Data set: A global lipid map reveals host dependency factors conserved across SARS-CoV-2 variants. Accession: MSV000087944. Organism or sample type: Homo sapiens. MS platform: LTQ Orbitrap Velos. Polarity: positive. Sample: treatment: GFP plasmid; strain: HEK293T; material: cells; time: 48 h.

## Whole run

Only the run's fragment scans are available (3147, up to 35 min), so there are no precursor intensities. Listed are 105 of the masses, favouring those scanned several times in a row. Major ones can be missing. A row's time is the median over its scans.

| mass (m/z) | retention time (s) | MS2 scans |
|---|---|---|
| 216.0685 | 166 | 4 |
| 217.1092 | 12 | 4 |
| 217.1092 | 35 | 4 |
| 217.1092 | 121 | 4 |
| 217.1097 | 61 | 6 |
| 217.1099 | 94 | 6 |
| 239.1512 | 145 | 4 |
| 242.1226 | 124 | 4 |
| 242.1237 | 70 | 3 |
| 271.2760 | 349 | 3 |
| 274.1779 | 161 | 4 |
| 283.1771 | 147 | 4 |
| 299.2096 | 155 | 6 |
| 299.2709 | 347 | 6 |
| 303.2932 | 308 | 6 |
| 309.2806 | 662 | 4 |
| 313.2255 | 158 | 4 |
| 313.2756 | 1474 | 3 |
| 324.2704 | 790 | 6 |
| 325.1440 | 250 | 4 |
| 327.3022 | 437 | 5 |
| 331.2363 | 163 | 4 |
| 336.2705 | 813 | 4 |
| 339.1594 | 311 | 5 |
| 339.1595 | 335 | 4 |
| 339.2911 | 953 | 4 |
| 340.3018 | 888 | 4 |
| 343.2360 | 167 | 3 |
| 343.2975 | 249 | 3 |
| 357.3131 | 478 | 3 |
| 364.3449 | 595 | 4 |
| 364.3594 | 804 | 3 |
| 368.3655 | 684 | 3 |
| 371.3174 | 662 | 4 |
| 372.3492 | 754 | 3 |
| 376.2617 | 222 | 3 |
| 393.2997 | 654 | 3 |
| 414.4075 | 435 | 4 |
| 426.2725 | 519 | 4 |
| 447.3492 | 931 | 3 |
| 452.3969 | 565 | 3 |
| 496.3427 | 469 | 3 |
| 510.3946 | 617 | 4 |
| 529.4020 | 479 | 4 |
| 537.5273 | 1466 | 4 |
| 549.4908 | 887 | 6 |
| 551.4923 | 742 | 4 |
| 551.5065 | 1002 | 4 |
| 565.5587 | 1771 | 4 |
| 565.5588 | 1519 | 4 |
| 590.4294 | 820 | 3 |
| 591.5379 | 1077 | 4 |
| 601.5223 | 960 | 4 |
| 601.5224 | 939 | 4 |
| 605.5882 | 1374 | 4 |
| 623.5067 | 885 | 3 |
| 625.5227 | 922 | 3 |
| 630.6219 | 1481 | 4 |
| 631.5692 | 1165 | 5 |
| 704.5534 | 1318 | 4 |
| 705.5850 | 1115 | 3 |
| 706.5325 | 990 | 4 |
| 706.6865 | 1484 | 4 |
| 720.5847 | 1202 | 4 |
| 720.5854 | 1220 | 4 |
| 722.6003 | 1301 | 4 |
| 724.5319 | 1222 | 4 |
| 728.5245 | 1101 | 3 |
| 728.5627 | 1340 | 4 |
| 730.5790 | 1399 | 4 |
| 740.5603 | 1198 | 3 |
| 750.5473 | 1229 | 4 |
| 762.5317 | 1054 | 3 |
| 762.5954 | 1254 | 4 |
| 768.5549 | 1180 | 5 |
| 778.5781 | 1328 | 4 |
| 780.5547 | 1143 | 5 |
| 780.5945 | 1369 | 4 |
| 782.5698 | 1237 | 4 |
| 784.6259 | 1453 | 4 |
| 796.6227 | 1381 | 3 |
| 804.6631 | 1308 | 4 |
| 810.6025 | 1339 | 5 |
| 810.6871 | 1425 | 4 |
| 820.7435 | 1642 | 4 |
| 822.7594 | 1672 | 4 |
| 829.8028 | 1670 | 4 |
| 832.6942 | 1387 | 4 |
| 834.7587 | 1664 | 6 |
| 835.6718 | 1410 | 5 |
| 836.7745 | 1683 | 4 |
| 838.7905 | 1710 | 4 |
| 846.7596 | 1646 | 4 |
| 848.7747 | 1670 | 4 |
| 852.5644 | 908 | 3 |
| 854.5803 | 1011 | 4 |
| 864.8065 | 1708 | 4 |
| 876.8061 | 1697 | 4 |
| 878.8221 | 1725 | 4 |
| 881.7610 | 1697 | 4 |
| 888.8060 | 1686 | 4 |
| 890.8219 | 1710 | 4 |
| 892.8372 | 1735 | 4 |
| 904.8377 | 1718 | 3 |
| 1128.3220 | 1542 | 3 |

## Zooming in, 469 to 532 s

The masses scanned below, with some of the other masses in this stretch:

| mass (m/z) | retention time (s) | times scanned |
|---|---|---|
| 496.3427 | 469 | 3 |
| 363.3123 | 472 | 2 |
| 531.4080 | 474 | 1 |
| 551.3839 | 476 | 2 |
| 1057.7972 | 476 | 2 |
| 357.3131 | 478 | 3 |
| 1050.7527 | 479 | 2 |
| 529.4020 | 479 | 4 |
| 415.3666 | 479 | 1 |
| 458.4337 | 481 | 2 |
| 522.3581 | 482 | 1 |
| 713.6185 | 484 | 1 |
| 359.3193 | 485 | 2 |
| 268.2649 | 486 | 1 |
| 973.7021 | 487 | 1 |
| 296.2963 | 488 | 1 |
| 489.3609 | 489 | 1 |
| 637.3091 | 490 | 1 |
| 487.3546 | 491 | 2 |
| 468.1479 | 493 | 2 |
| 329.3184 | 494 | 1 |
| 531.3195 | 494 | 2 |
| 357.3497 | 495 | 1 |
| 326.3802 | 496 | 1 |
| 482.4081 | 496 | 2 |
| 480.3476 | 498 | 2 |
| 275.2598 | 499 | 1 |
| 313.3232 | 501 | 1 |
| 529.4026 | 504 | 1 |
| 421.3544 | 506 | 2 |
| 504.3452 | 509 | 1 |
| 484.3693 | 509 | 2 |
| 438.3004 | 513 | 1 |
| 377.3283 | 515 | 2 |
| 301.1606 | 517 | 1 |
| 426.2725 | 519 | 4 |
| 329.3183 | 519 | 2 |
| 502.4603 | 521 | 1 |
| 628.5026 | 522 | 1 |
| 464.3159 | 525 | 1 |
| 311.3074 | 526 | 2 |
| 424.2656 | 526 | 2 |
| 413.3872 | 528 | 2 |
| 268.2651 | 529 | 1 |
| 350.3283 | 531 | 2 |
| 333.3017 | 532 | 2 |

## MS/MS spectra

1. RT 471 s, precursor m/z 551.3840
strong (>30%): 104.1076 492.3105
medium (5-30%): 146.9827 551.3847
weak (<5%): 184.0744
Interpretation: Ion formula probably C32H52N2NaO4+. This ion alone may not settle the call. Confidence 0.72.
Peak formulas, by exact mass:
- 104.1076 C5H14NO+
- 492.3105 C29H43NNaO4+ loss of C3H9N
- 551.3847 precursor

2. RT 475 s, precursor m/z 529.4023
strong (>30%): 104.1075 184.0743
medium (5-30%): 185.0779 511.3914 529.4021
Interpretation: Formula only (level 4): ion C32H53N2O4+; adduct uncertain.
Peak formulas, by exact mass:
- 104.1075 C5H14NO+
- 511.3914 C32H51N2O3+ loss of H2O
- 529.4021 precursor

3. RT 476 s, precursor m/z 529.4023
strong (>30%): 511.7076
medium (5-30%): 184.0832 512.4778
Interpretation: Ion formula probably C32H53N2O4+. This scan alone may not settle the call. Much of the strong signal is not assigned to this ion.

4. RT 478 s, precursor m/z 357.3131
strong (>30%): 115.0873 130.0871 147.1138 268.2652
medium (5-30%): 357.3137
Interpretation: Composition C20H41N2O3+; not identified further. Confidence 1.00. Class: Carboxylic acids and derivatives.
Peak formulas, by exact mass:
- 115.0873 C5H11N2O+
- 130.0871 C6H12NO2+
- 147.1138 C6H15N2O2+
- 268.2652 C17H34NO+ loss of C3H7NO2
- 357.3137 precursor

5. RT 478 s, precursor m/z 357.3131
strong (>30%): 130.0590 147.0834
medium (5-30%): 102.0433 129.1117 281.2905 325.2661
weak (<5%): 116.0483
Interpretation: Composition C20H41N2O3+; not identified further. This scan alone may not settle the call. Much of the strong signal is not assigned to this ion.

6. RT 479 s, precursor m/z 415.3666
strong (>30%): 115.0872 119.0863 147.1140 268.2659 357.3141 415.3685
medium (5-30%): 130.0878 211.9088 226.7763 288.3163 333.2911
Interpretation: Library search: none. Ranked ion formulas (unconfirmed): C22H47N4O3+ 0.35. Fragments with one fitting formula: 147.1140 C6H15N2O2+, 119.0863 C9H11+, 115.0872 C5H11N2O+.

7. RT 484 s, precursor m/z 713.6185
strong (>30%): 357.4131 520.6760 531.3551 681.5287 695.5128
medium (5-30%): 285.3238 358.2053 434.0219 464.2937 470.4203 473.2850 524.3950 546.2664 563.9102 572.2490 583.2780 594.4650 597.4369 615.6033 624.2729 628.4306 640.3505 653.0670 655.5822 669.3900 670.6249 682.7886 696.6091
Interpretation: Ion formula probably C40H81N4O6+. This ion alone may not settle the call. Much of the strong signal is not assigned to this ion.

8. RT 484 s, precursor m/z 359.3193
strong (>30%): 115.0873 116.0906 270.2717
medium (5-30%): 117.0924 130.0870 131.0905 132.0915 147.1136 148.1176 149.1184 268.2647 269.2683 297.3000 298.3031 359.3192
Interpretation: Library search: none. No confident formula. Fragments with one fitting formula: 147.1136 C6H15N2O2+, 130.0870 C6H12NO2+, 115.0873 C5H11N2O+.

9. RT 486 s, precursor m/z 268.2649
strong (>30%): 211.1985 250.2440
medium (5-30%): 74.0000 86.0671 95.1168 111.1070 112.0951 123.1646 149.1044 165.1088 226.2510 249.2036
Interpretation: Ion formula probably C17H34NO+. This scan alone may not settle the call. Much of the strong signal is not assigned to this ion.

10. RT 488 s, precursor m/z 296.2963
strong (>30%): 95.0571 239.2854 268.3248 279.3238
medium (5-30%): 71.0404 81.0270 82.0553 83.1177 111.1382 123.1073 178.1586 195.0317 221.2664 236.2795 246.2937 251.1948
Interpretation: Ion formula probably C19H38NO+. This scan alone may not settle the call. Much of the strong signal is not assigned to this ion.

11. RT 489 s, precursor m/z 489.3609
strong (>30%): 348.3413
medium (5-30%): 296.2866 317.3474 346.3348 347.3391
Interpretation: Ion formula probably C30H49O5+. This scan alone may not settle the call. Confidence 0.90.
Ranked candidates for C30H48O5 [M+H]+:
- bayogenin, CC1(C)CCC2(C(=O)O)CCC3(C)C(=CCC4C5(C)CC(O)C(O)C(C)(CO)C5CCC43C)C2C1 (0.11)
- other (0.89)

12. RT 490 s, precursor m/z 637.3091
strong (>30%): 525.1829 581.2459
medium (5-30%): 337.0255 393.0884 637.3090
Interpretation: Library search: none. Ranked ion formulas (unconfirmed): C28H46N4NaO11+ 0.39. Mass differences fit C4H8 to 581.2459.

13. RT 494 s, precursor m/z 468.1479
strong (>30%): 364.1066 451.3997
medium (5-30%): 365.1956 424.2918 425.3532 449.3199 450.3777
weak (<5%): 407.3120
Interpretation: Ion formula probably C22H28Cl2N3O4+.

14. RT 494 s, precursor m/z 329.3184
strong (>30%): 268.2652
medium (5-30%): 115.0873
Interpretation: Ion formula probably C19H41N2O2+. Confidence 0.77.
Peak formulas, by exact mass:
- 115.0873 C5H11N2O+
- 268.2652 C17H34NO+ loss of C2H7NO
Ranked candidates for C19H40N2O2 [M+H]+:
- N,N-dimethyl-3-(tetradecanoylamino)propan-1-amine oxide, CCCCCCCCCCCCCC(=O)NCCC[N+](C)(C)[O-] (0.20)
- other (0.80)

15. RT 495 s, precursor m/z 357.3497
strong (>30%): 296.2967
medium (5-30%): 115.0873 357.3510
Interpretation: Likely formula C21H44N2O2 ([M+H]+, ion C21H45N2O2+). Confidence 0.85.
Peak formulas, by exact mass:
- 115.0873 C5H11N2O+
- 296.2967 C19H38NO+ loss of C2H7NO
- 357.3510 precursor
Ranked candidates for C21H44N2O2 [M+H]+:
- 3-(hexadecanoylamino)-N,N-dimethylpropan-1-amine oxide, CCCCCCCCCCCCCCCC(=O)NCCC[N+](C)(C)[O-] (0.15)
- N-[3-(2-hydroxyethylamino)propyl]hexadecanamide, CCCCCCCCCCCCCCCC(=O)NCCCNCCO (0.07)
- other (0.78)

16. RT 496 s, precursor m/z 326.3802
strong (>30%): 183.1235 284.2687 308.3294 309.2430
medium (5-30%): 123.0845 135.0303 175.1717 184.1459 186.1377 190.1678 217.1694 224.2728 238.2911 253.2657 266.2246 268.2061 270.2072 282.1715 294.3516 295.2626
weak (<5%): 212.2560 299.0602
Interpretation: Ion formula probably C22H48N+. This scan alone may not settle the call. Much of the strong signal is not assigned to this ion.

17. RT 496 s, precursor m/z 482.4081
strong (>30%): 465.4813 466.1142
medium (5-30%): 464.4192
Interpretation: Composition C25H56NO7+; not identified further. This scan alone may not settle the call. Much of the strong signal is not assigned to this ion.

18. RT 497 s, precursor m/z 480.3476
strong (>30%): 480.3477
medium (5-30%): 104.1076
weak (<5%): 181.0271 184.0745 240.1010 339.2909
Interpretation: Likely formula C24H50NO6P ([M+H]+, ion C24H51NO6P+). Confidence 0.98. Class: Glycerophospholipids.
Peak formulas, by exact mass:
- 104.1076 C5H14NO+
- 181.0271 C5H10O5P+
- 184.0745 C5H15NO4P+
- 240.1010 C8H19NO5P+
- 339.2909 C21H39O3+
- 480.3477 precursor

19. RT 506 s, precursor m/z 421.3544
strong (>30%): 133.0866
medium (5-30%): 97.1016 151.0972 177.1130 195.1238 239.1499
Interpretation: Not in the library, but it fragments like Laureth-5 (CCCCCCCCCCCCOCCOCCOCCOCCOCCO) offset by +14.0157 = +CH2. Ion C23H49O6+, neutral C23H48O6. The link is tentative.
Peak formulas, by exact mass:
- 97.1016 C7H13+
- 151.0972 C6H15O4+
- 195.1238 C8H19O5+
- 239.1499 C10H23O6+ loss of C13H26

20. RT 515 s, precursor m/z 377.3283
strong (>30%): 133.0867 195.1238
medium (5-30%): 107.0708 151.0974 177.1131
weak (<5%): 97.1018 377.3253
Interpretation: Likely formula C21H44O5 ([M+H]+, ion C21H45O5+). Confidence 0.99. Class: Organooxygen compounds.
Peak formulas, by exact mass:
- 97.1018 C7H13+
- 107.0708 C4H11O3+
- 151.0974 C6H15O4+
- 195.1238 C8H19O5+ loss of C13H26
- 377.3253 precursor

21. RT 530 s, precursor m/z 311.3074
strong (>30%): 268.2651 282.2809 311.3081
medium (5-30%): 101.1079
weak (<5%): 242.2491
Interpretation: Likely formula C19H38N2O ([M+H]+, ion C19H39N2O+). Confidence 0.85.
Peak formulas, by exact mass:
- 101.1079 C5H13N2+
- 242.2491 C15H32NO+ loss of C4H7N
- 268.2651 C17H34NO+ loss of C2H5N
- 282.2809 C18H36NO+ loss of CH3N
- 311.3081 precursor

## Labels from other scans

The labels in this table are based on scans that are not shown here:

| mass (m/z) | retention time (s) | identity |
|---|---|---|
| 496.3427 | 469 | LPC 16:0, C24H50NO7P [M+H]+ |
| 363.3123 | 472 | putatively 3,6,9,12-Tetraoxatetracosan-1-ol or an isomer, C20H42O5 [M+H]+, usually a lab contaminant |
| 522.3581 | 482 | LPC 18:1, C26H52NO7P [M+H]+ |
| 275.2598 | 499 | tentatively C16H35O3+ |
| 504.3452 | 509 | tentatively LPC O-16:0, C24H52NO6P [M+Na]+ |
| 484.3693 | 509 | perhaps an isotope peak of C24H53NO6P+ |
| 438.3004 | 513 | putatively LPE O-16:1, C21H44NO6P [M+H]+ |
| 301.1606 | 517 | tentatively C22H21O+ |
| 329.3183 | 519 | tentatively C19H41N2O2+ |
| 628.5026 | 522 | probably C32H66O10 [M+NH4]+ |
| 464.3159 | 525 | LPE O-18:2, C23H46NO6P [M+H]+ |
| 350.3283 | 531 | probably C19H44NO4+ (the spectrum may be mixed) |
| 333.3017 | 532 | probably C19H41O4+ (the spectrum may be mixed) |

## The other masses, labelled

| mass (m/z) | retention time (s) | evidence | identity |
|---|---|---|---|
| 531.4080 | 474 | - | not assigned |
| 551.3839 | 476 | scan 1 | tentatively C32H52N2NaO4+ |
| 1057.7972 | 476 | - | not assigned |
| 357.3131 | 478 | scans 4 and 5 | C20H41N2O3+ |
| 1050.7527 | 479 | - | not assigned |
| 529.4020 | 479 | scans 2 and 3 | C32H53N2O4+ |
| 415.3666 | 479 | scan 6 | not assigned |
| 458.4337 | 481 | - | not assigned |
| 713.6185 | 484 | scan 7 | tentatively C40H81N4O6+ (the spectrum may be mixed) |
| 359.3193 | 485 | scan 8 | not assigned |
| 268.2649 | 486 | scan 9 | tentatively C17H34NO+ (the spectrum may be mixed) |
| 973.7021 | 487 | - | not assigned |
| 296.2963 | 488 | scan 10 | tentatively C19H38NO+ (the spectrum may be mixed) |
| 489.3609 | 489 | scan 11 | tentatively C30H49O5+ |
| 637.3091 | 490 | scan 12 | not assigned |
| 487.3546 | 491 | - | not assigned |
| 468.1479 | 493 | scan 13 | tentatively C22H28Cl2N3O4+ |
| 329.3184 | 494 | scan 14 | tentatively C19H41N2O2+ |
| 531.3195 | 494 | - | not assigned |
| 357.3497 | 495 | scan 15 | probably C21H44N2O2 [M+H]+ |
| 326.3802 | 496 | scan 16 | tentatively C22H48N+ (the spectrum may be mixed) |
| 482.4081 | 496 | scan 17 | probably C25H56NO7+ (the spectrum may be mixed) |
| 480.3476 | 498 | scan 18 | probably C24H50NO6P [M+H]+ |
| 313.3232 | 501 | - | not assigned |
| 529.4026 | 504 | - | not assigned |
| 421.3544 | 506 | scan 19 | C23H49O6+ |
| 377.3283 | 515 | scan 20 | probably C21H44O5 [M+H]+ |
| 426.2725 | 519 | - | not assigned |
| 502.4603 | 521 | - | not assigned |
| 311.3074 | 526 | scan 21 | probably C19H38N2O [M+H]+ |
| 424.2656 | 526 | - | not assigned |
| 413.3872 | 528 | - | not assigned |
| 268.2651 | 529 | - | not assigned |